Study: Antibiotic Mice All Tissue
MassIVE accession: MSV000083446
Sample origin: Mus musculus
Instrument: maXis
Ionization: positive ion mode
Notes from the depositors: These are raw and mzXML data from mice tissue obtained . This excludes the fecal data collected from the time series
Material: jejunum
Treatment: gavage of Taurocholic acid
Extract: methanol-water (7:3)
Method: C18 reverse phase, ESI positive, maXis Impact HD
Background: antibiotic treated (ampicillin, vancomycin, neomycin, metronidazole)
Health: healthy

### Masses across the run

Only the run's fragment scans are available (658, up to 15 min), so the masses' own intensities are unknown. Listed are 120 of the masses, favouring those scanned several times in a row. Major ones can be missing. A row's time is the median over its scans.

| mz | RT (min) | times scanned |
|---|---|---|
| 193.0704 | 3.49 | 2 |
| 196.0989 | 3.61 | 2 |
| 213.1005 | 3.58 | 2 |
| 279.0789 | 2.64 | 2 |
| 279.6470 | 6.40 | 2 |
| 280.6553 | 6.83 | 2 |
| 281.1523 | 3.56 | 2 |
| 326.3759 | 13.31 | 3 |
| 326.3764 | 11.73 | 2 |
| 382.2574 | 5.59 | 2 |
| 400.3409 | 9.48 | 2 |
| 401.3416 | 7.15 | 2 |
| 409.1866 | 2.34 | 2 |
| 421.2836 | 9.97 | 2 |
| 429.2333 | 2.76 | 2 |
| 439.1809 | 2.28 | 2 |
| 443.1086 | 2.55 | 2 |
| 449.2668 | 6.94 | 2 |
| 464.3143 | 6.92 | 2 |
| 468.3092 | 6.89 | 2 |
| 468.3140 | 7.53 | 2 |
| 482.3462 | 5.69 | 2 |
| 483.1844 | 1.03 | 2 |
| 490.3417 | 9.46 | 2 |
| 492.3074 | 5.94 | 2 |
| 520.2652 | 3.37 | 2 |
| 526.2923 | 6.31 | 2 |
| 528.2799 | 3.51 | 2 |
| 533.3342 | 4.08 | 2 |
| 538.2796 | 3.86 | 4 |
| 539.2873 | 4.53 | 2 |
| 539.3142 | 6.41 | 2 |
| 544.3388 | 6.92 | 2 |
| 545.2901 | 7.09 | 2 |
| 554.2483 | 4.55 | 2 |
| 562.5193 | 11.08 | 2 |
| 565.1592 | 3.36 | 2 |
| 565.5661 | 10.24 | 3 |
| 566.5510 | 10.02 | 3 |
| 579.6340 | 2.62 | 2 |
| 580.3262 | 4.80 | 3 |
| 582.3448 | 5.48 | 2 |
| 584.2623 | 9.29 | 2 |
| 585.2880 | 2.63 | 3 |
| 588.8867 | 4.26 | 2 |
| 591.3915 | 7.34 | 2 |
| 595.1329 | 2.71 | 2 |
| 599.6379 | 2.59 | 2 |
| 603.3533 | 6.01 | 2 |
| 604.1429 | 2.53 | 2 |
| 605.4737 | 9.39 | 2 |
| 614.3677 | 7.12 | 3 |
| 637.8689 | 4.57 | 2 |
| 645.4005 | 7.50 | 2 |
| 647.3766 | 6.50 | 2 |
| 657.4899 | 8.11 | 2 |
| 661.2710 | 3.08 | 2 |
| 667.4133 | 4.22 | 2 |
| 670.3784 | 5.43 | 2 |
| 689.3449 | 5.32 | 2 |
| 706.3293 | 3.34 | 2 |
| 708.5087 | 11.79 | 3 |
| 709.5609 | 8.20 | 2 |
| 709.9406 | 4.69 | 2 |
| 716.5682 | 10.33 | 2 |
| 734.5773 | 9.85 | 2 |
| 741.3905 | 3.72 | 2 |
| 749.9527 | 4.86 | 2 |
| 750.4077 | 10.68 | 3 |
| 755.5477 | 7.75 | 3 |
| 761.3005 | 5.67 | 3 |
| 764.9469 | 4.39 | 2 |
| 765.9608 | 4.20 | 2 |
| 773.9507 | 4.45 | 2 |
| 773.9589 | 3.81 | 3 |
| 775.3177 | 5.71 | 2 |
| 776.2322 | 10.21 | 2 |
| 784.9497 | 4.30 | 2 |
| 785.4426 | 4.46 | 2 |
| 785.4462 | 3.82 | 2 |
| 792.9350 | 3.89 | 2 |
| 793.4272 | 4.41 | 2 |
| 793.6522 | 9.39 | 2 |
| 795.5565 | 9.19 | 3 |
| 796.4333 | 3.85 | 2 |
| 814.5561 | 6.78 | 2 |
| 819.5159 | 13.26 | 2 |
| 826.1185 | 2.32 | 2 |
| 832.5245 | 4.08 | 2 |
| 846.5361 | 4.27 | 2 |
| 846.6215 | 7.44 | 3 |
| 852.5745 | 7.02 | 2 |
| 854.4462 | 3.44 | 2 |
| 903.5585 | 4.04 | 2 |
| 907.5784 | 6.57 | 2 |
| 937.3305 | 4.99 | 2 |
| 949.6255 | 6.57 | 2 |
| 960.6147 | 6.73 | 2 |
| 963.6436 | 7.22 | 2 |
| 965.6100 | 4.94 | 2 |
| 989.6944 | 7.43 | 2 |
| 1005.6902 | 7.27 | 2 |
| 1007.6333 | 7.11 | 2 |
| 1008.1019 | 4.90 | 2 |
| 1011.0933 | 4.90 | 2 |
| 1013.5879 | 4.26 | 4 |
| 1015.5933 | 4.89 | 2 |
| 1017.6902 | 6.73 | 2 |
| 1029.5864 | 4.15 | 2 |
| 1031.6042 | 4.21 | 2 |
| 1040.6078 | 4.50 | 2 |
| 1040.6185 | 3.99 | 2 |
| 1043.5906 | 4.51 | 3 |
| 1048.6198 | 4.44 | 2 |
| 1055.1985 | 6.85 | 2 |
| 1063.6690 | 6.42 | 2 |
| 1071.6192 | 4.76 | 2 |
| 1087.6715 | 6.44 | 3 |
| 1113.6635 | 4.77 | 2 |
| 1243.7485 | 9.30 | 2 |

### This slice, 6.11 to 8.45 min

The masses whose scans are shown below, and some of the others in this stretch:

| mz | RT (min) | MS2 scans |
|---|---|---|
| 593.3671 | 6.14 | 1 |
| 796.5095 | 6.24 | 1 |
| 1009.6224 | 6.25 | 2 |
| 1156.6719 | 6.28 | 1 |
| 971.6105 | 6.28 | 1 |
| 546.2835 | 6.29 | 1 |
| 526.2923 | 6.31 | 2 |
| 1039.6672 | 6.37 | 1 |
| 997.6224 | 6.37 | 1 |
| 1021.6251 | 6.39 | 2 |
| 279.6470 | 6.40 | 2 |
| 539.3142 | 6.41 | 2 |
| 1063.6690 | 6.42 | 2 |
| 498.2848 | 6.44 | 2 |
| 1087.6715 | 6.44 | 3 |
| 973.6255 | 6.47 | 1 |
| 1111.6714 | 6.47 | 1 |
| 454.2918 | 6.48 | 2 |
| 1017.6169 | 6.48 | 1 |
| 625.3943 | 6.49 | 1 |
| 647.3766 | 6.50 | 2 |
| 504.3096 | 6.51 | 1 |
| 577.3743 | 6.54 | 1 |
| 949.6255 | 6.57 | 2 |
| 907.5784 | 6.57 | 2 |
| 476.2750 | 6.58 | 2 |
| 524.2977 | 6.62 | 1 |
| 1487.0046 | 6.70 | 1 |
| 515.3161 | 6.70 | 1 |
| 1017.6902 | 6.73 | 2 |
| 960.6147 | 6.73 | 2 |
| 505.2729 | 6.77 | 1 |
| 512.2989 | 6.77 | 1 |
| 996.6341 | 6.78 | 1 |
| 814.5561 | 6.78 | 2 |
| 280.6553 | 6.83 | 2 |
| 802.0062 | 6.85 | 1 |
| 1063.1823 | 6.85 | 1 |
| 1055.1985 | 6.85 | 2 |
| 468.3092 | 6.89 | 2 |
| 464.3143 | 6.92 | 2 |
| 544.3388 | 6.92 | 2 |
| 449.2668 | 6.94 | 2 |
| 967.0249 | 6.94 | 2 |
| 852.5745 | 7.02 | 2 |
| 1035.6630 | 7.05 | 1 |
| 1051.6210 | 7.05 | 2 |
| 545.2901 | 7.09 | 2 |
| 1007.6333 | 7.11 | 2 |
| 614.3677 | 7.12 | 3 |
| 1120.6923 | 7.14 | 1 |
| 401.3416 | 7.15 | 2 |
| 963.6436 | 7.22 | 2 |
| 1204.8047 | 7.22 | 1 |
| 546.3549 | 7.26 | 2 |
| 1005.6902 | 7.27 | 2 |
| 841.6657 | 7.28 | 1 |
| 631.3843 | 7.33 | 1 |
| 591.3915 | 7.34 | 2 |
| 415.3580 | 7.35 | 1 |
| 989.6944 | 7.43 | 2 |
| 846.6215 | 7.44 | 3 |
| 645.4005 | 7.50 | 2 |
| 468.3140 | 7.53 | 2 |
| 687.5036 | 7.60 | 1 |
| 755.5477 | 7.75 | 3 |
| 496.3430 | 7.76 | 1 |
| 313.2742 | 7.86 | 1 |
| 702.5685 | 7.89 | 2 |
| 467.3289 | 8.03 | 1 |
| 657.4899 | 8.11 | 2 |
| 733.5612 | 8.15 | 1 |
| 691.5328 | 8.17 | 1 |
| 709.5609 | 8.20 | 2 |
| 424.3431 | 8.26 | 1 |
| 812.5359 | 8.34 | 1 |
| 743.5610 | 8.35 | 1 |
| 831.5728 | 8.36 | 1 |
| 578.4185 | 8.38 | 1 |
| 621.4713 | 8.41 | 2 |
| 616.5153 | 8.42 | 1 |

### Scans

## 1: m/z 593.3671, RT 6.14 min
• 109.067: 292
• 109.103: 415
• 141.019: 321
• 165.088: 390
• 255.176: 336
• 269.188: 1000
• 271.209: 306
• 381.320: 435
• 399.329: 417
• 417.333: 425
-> Ion formula probably C33H53O9+. Another ion of the same compound would help confirm this.
Fragment ions:
m/z 417.333 C27H45O3+ (C6H8O6 lost)
m/z 399.329 C27H43O2+ (C6H10O7 lost)
m/z 381.320 C27H41O+
m/z 271.209 C19H27O+
m/z 269.188 C19H25O+
m/z 255.176 C18H23O+
m/z 141.019 C6H5O4+
m/z 109.103 C8H13+
m/z 109.067 C7H9O+

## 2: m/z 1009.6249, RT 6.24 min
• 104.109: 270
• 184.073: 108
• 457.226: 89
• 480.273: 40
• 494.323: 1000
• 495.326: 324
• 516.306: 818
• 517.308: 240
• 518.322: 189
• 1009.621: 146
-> Ion formula probably C48H96N2NaO14P2+.
Fragment ions:
m/z 1009.621 C48H96N2NaO14P2+ (precursor)
m/z 104.109 C5H14NO+

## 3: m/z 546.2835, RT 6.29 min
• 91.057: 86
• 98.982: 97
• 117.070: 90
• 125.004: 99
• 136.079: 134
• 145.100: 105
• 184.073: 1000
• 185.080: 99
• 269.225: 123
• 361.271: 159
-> Ion formula probably C26H45NO9P+.
Fragment ions:
m/z 269.225 C20H29+
m/z 185.080 C9H13O4+
m/z 184.073 C5H15NO4P+
m/z 117.070 C9H9+

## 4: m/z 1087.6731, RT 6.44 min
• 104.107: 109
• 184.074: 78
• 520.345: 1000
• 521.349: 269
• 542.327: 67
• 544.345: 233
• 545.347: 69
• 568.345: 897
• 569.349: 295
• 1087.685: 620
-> Ion formula probably C56H101N2O14P2+. A better scan would help confirm this. Some main peaks are unassigned, so the spectrum may be mixed.

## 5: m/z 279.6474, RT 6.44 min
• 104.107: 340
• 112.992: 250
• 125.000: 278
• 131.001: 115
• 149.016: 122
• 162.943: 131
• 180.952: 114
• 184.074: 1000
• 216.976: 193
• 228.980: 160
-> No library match. Formula: undetermined.

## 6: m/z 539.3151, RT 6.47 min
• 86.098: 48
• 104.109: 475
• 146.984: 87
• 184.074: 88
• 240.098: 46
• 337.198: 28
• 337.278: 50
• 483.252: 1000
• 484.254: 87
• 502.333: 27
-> Ion formula probably C24H48N2O9P+. Another ion of the same compound would help confirm this.
Fragment ions:
m/z 483.252 C20H40N2O9P+ (C4H8 lost)
m/z 240.098 C8H19NO5P+
m/z 184.074 C5H15NO4P+
m/z 146.984 C4H4O4P+
m/z 104.109 C5H14NO+
m/z 86.098 C5H12N+

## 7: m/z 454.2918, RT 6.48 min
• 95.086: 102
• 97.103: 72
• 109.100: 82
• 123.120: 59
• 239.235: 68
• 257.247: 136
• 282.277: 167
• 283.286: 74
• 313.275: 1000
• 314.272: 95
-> lysophosphatidylethanolamine; LPE 16:0; C21H44NO7P; [M+H]+.
Fragment ions:
m/z 314.272 C18H36NO3+ (C3H9O4P lost)
m/z 313.275 C19H37O3+ (C2H8NO4P lost)
m/z 282.277 C18H36NO+ (C3H9O6P lost)
m/z 257.247 C16H33O2+ (C5H12NO5P lost)
m/z 109.100 C8H13+
m/z 97.103 C7H13+
m/z 95.086 C7H11+

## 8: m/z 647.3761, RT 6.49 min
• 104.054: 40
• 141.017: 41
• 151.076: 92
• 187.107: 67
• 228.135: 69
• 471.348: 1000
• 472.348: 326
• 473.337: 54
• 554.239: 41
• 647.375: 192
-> C34H56NaO10+; most likely C34H56O10 as [M+Na]+. No structure assigned.
Fragment ions:
m/z 647.375 C34H56NaO10+ (precursor)
m/z 151.076 C9H11O2+

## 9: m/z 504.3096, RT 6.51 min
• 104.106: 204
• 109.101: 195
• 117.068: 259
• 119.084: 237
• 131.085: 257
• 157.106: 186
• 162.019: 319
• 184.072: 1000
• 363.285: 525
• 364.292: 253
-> Ion formula probably C25H47NO7P+. A better scan would help confirm this.
Fragment ions:
m/z 184.072 C5H15NO4P+
m/z 131.085 C10H11+
m/z 119.084 C9H11+
m/z 109.101 C8H13+
m/z 104.106 C5H14NO+

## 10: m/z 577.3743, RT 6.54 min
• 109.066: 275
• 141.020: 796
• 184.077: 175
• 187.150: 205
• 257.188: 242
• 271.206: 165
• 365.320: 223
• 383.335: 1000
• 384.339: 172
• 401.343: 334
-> Ion formula probably C33H53O8+.
Fragment ions:
m/z 401.343 C27H45O2+ (C6H8O6 lost)
m/z 383.335 C27H43O+ (C6H10O7 lost)
m/z 365.320 C27H41+
m/z 271.206 C19H27O+
m/z 257.188 C18H25O+
m/z 187.150 C14H19+
m/z 141.020 C6H5O4+
m/z 109.066 C7H9O+

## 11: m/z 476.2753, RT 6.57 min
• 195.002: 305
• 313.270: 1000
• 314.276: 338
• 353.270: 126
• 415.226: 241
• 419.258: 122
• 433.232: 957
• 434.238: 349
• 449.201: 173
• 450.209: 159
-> Tentatively the lipid LPE 16:0 (C21H44NO7P, [M+Na]+).
Fragment ions:
m/z 433.232 C19H39NaO7P+ (C2H5N lost)
m/z 415.226 C19H37NaO6P+ (C2H7NO lost)

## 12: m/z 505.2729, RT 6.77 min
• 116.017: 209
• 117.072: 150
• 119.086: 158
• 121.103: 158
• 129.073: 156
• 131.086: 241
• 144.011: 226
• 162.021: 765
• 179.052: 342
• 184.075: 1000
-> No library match. Formula: undetermined. Low-mass fragments fit 121.103 C9H13+.

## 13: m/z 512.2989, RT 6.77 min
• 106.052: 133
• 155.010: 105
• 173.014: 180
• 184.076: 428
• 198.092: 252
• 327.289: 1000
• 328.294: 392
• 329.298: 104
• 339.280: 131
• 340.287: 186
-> Tentatively the lipid LPS 17:0 (C23H46NO9P, [M+H]+).
Fragment ions:
m/z 340.287 C20H38NO3+ (C3H9O6P lost)
m/z 327.289 C20H39O3+ (C3H8NO6P lost)
m/z 155.010 C3H8O5P+

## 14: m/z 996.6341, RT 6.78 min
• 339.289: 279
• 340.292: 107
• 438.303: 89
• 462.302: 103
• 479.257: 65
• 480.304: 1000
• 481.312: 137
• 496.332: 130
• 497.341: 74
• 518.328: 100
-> Ion formula probably C48H97NNaO14P2+. Another ion of the same compound would help confirm this.

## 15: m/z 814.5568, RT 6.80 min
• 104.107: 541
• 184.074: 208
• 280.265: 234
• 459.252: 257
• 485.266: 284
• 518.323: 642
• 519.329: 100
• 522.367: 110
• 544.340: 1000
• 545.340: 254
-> Ion formula probably C44H81NO10P+.
Fragment ions:
m/z 544.340 C28H51NO7P+
m/z 518.323 C26H49NO7P+
m/z 485.266 C25H42O7P+
m/z 459.252 C23H40O7P+
m/z 280.265 C18H34NO+
m/z 184.074 C5H15NO4P+
m/z 104.107 C5H14NO+

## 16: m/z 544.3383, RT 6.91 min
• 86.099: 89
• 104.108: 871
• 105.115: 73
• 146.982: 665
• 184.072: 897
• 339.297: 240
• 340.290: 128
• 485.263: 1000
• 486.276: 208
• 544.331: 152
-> Ion formula probably C28H51NO7P+. A better scan would help confirm this.
Fragment ions:
m/z 485.263 C25H42O7P+ (C3H9N lost)
m/z 184.072 C5H15NO4P+
m/z 104.108 C5H14NO+
m/z 86.099 C5H12N+

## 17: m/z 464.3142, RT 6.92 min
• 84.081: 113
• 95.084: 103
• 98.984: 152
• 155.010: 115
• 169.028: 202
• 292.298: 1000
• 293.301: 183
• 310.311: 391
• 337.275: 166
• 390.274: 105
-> Tentatively the lipid LPE O-18:2 (C23H46NO6P, [M+H]+).
Fragment ions:
m/z 390.274 C20H41NO4P+ (C3H6O2 lost)
m/z 337.275 C21H37O3+
m/z 310.311 C20H40NO+ (C3H7O5P lost)
m/z 292.298 C20H38N+ (C3H9O6P lost)
m/z 155.010 C3H8O5P+
m/z 98.984 H4O4P+
m/z 95.084 C7H11+
m/z 84.081 C5H10N+

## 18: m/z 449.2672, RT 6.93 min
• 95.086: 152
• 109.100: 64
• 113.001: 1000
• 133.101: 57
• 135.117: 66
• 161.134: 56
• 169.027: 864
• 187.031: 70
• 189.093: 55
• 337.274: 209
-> C22H42O7P+; most likely C22H41O7P as [M+H]+. No structure assigned. Class: Glycerophospholipids.
Chance of each structure for C22H41O7P [M+H]+:
CCCCCC=CCC=CCCCCCCCC(=O)OCC(O)COP(=O)(O)OC: 48%
CCCCCC=CCC=CCCCCCCCC(=O)OC(CO)COP(=O)(O)OC (in silico): 5%
other: 47%
Fragment ions:
m/z 337.274 C21H37O3+ (CH5O4P lost)
m/z 189.093 C12H13O2+
m/z 169.027 C4H10O5P+
m/z 161.134 C12H17+
m/z 135.117 C10H15+
m/z 133.101 C10H13+
m/z 113.001 CH6O4P+
m/z 95.086 C7H11+

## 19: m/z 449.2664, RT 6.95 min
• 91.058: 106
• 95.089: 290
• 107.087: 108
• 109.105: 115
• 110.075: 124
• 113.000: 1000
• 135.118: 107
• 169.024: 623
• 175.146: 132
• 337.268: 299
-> [M+H]+ of C22H41O7P; a weak lead is CCCCCC=CCC=CCCCCCCCC(=O)OCC(O)COP(=O)(O)OC or something close to it. A better scan would help confirm this.
Fragment ions:
m/z 135.118 C10H15+
m/z 113.000 CH6O4P+
m/z 107.087 C8H11+

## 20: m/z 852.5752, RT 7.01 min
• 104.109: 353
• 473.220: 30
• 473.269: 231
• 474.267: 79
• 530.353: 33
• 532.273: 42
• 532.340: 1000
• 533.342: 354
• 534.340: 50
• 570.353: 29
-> Ion formula probably C47H83NO10P+.
Fragment ions:
m/z 532.340 C27H51NO7P+
m/z 532.273 C25H43NO9P+
m/z 473.269 C24H42O7P+
m/z 104.109 C5H14NO+

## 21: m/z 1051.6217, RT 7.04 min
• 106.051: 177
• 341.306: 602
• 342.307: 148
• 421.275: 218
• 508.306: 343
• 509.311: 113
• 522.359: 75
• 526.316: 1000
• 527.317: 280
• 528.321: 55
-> Composition C48H97N2O18P2+; not identified further.

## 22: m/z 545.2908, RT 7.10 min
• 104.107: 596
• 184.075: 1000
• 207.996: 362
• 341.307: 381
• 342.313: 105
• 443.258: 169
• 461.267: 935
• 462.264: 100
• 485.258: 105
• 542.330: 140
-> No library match. Formula: undetermined. Low-mass fragments fit 104.107 C5H14NO+. Often a marker: 104.107 (choline); isomers are possible.

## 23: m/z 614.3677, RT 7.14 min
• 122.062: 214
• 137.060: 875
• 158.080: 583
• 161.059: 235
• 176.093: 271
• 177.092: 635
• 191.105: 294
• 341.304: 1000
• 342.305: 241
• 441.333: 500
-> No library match. Formula: undetermined.

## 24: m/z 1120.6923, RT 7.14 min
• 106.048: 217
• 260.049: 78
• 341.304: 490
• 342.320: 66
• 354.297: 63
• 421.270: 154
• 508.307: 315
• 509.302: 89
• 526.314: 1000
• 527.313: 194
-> Ion formula probably C52H104N3O18P2+. Another ion of the same compound would help confirm this. Some main peaks are unassigned, so the spectrum may be mixed.

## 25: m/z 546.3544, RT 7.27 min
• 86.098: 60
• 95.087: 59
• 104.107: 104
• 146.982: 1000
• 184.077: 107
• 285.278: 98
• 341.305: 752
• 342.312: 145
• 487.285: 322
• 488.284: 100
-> Likely the lipid LPC 18:0 (C26H54NO7P, [M+Na]+).
Fragment ions:
m/z 487.285 C23H45NaO7P+ (C3H9N lost)
m/z 341.305 C21H41O3+
m/z 285.278 C18H37O2+
m/z 184.077 C12H10NO+
m/z 146.982 C2H5NaO4P+
m/z 104.107 C5H14NO+
m/z 95.087 C7H11+
m/z 86.098 C5H12N+

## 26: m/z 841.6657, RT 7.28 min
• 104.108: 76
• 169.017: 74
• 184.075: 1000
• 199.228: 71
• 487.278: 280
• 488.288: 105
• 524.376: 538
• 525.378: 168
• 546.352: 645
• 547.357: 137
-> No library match. Formula: undetermined. Low-mass fragments fit 104.108 C5H14NO+.

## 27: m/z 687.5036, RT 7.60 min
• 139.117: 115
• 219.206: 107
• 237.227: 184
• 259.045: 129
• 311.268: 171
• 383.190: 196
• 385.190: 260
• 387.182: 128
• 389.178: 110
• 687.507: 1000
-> Ion formula probably C38H72O8P+. A better scan would help confirm this.

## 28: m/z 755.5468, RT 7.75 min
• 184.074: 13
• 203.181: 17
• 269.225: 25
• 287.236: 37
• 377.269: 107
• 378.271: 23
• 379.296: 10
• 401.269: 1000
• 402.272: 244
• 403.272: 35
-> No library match. Candidate ion formulas, none certain: C39H80O11P+ 0.09.

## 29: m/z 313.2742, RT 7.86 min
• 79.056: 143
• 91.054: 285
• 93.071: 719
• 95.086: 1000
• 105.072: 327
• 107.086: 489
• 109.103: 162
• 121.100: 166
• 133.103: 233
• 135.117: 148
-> C19H37O3+; most likely C19H36O3 as [M+H]+. No structure assigned. A better scan would help confirm this.
Fragment ions:
m/z 135.117 C10H15+
m/z 133.103 C10H13+
m/z 121.100 C9H13+
m/z 109.103 C8H13+
m/z 107.086 C8H11+
m/z 105.072 C8H9+
m/z 95.086 C7H11+
m/z 93.071 C7H9+
m/z 91.054 C7H7+
m/z 79.056 C6H7+

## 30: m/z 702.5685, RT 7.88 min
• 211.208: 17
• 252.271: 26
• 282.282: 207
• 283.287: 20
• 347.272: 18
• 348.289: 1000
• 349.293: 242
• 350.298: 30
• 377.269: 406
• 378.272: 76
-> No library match. Candidate ion formulas, none certain: C43H76NO6+ 0.58. Under C43H76NO6+: fragment formulas: 377.269 C23H37O4+, 348.289 C22H38NO2+, 282.282 C18H36NO+.

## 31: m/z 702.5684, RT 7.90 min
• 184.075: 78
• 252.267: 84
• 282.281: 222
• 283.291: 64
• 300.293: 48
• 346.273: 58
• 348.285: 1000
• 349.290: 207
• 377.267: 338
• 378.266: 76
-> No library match. Candidate ion formulas, none certain: C43H76NO6+ 0.28.

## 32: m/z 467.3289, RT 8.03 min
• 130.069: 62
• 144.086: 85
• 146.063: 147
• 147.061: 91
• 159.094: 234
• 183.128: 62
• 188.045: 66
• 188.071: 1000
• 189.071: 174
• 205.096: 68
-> Tentatively the lipid FA 18:2 amide of tryptophan (C29H42N2O3, [M+H]+).
Fragment ions:
m/z 205.096 C11H13N2O2+
m/z 188.071 C11H10NO2+
m/z 159.094 C10H11N2+

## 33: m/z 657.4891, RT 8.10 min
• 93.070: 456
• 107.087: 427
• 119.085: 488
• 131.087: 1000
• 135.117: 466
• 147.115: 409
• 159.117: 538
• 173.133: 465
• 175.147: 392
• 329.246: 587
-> Composition C44H65O4+; not identified further. A better scan would help confirm this.
Fragment ions:
m/z 329.246 C22H33O2+
m/z 175.147 C13H19+
m/z 173.133 C13H17+
m/z 159.117 C12H15+
m/z 135.117 C10H15+
m/z 131.087 C10H11+
m/z 119.085 C9H11+
m/z 107.087 C8H11+
m/z 93.070 C7H9+

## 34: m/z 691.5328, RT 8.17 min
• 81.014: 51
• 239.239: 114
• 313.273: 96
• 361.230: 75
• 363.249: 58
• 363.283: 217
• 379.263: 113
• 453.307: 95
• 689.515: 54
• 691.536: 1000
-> Tentatively the lipid PA 35:0 (C38H75O8P, [M+H]+). A better scan would help confirm this.
Fragment ions:
m/z 691.536 C38H76O8P+ (precursor)
m/z 313.273 C19H37O3+
m/z 239.239 C16H31O+

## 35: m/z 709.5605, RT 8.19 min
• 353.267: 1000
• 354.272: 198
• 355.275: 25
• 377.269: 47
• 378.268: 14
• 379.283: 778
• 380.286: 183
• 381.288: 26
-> Ion formula probably C42H77O8+. Another ion of the same compound would help confirm this.
Fragment ions:
m/z 379.283 C23H39O4+
m/z 377.269 C23H37O4+
m/z 353.267 C21H37O4+

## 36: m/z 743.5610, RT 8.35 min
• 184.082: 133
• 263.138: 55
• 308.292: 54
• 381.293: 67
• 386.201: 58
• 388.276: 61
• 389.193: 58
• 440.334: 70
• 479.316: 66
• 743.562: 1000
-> Ion formula probably C42H80O8P+. A better scan would help confirm this.

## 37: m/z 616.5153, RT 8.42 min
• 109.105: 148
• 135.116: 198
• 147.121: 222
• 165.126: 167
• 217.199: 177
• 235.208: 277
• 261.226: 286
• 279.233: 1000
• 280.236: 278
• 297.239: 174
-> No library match. Formula: undetermined.

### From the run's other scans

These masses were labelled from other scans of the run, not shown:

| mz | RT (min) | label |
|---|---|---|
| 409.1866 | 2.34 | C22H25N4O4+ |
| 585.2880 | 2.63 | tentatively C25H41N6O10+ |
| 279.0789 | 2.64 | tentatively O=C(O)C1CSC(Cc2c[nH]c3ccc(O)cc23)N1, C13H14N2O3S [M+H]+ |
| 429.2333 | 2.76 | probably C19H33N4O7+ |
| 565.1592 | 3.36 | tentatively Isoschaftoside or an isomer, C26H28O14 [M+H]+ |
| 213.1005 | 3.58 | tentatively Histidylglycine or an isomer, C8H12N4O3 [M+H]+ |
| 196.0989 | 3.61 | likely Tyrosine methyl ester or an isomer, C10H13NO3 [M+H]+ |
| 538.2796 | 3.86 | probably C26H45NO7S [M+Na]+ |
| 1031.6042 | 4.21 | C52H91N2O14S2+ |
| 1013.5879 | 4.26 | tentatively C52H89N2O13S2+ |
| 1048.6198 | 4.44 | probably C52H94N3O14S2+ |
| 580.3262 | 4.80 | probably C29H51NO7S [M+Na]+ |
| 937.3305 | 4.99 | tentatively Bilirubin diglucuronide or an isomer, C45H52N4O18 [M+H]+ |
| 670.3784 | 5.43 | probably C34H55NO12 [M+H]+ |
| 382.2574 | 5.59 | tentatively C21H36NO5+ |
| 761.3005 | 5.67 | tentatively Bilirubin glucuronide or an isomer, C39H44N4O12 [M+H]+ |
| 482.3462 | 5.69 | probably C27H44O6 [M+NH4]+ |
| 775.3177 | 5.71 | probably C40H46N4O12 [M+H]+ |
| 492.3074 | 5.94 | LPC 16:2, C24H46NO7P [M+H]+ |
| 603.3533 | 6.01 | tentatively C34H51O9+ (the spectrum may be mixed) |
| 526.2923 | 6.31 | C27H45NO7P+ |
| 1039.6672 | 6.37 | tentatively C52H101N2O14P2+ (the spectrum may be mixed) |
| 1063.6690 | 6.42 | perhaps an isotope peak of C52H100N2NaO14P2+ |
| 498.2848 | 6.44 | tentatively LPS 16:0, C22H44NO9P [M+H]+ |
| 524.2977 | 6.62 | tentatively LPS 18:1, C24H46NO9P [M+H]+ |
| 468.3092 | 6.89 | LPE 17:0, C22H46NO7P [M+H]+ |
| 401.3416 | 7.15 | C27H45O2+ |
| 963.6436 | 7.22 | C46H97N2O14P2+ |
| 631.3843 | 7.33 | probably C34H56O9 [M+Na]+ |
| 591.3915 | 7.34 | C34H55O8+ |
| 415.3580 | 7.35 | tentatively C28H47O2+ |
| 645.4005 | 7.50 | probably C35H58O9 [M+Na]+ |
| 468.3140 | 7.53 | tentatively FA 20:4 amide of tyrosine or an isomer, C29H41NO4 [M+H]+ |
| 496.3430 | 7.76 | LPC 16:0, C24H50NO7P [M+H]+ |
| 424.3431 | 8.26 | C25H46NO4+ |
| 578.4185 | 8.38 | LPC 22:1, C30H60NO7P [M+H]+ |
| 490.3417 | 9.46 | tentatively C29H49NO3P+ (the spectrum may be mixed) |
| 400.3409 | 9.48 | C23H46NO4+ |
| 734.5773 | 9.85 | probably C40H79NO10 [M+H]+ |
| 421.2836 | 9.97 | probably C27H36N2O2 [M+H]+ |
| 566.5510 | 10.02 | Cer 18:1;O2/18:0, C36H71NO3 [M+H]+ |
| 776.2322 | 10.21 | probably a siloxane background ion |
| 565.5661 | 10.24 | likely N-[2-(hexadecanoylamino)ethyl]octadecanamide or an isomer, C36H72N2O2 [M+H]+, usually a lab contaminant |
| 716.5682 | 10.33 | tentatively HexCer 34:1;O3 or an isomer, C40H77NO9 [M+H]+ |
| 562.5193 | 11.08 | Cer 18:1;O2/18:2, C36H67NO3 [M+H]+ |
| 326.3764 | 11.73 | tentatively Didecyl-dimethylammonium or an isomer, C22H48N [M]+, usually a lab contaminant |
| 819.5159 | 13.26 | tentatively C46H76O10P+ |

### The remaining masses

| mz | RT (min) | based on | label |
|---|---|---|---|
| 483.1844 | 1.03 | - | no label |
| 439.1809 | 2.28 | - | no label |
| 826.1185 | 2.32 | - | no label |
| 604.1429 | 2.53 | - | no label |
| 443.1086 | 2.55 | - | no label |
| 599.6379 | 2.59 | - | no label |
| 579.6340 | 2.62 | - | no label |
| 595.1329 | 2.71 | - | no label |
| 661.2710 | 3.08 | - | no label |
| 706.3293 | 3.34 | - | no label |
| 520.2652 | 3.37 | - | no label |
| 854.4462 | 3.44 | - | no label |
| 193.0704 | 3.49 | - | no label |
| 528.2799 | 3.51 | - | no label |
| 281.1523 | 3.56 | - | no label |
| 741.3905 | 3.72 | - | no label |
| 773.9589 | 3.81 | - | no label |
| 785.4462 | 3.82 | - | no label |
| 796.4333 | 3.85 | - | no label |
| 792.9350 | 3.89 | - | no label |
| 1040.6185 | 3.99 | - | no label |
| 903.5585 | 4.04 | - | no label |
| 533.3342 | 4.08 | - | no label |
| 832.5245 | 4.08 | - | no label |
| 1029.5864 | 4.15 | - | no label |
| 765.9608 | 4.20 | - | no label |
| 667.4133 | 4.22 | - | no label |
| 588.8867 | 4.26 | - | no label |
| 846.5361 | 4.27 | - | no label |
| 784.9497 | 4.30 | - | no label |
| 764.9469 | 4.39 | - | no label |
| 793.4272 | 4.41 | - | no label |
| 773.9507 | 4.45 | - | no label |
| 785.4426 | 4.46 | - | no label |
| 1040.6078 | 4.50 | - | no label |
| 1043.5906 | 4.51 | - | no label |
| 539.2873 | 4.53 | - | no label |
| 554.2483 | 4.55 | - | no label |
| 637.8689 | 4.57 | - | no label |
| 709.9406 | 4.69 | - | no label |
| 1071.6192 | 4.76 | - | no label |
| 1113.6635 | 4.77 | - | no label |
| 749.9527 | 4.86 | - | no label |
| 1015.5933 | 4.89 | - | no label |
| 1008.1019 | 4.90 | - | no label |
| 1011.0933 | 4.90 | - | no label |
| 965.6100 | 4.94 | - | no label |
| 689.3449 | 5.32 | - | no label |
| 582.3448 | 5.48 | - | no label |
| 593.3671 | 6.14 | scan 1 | tentatively C33H53O9+ |
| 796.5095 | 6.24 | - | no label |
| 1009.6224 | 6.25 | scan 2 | tentatively C48H96N2NaO14P2+ |
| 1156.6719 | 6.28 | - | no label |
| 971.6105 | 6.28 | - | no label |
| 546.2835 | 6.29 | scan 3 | tentatively C26H45NO9P+ |
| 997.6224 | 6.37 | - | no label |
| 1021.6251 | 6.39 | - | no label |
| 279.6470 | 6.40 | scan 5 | no label |
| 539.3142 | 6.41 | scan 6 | tentatively C24H48N2O9P+ |
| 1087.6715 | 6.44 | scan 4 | tentatively C56H101N2O14P2+ (the spectrum may be mixed) |
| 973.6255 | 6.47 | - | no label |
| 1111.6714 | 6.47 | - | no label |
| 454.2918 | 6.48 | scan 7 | LPE 16:0, C21H44NO7P [M+H]+ |
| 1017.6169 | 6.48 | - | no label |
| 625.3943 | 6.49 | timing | probably [M+H]+ of the molecule that gives 647.3766 (C34H56O10) |
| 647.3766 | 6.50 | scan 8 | probably C34H56O10 [M+Na]+ |
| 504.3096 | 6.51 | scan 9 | tentatively C25H47NO7P+ |
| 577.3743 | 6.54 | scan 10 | tentatively C33H53O8+ |
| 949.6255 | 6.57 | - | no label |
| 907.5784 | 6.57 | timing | probably [2M+H]+ of the molecule that gives 476.2750 (tentatively LPE 16:0) |
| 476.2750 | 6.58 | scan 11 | tentatively LPE 16:0, C21H44NO7P [M+Na]+ |
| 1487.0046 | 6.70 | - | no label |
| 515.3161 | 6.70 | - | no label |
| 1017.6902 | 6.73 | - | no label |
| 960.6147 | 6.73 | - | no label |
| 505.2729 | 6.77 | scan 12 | no label |
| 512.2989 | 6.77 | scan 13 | tentatively LPS 17:0, C23H46NO9P [M+H]+ |
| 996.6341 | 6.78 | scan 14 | tentatively C48H97NNaO14P2+ |
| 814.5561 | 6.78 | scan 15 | tentatively C44H81NO10P+ |
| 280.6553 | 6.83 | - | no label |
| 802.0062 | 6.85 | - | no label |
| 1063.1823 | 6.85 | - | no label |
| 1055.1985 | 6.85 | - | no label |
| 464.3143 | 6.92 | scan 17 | tentatively LPE O-18:2, C23H46NO6P [M+H]+ |
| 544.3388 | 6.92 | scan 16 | tentatively C28H51NO7P+ |
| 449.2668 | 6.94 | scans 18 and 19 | tentatively CCCCCC=CCC=CCCCCCCCC(=O)OCC(O)COP(=O)(O)OC or an isomer, C22H41O7P [M+H]+ |
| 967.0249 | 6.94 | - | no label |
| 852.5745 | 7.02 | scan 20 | tentatively C47H83NO10P+ |
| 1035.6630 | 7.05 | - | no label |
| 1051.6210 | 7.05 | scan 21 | probably C48H97N2O18P2+ |
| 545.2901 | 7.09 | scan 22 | no label |
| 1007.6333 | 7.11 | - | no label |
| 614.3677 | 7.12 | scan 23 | no label |
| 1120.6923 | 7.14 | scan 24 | tentatively C52H104N3O18P2+ (the spectrum may be mixed) |
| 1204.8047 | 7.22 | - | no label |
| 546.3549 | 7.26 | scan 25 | likely LPC 18:0, C26H54NO7P [M+Na]+ |
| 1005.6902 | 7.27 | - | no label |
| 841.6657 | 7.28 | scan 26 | no label |
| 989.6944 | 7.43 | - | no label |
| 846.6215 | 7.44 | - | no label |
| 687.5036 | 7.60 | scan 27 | tentatively C38H72O8P+ |
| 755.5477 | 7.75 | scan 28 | no label |
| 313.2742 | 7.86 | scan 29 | probably C19H36O3 [M+H]+ |
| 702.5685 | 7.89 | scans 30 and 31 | no label |
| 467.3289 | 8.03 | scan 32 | tentatively FA 18:2 amide of tryptophan, C29H42N2O3 [M+H]+ |
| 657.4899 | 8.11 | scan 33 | probably C44H65O4+ |
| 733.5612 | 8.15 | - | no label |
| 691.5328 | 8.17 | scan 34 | tentatively PA 35:0, C38H75O8P [M+H]+ |
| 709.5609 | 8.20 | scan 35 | tentatively C42H77O8+ |
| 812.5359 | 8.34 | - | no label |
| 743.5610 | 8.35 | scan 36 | tentatively C42H80O8P+ |
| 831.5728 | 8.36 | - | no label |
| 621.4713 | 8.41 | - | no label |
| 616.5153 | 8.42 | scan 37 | no label |
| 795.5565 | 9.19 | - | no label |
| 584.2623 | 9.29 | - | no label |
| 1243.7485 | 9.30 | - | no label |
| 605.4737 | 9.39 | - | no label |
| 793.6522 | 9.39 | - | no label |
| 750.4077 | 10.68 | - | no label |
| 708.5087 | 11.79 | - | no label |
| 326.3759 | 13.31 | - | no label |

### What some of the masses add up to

- At 6.50 min, 2 masses probably come from one molecule, C34H56O10: 647.3766 [M+Na]+ and 625.3943 [M+H]+.
- At 6.58 min, 2 masses probably come from one molecule, tentatively LPE 16:0 (C21H44NO7P): 476.2750 [M+Na]+ and 907.5784 [2M+H]+.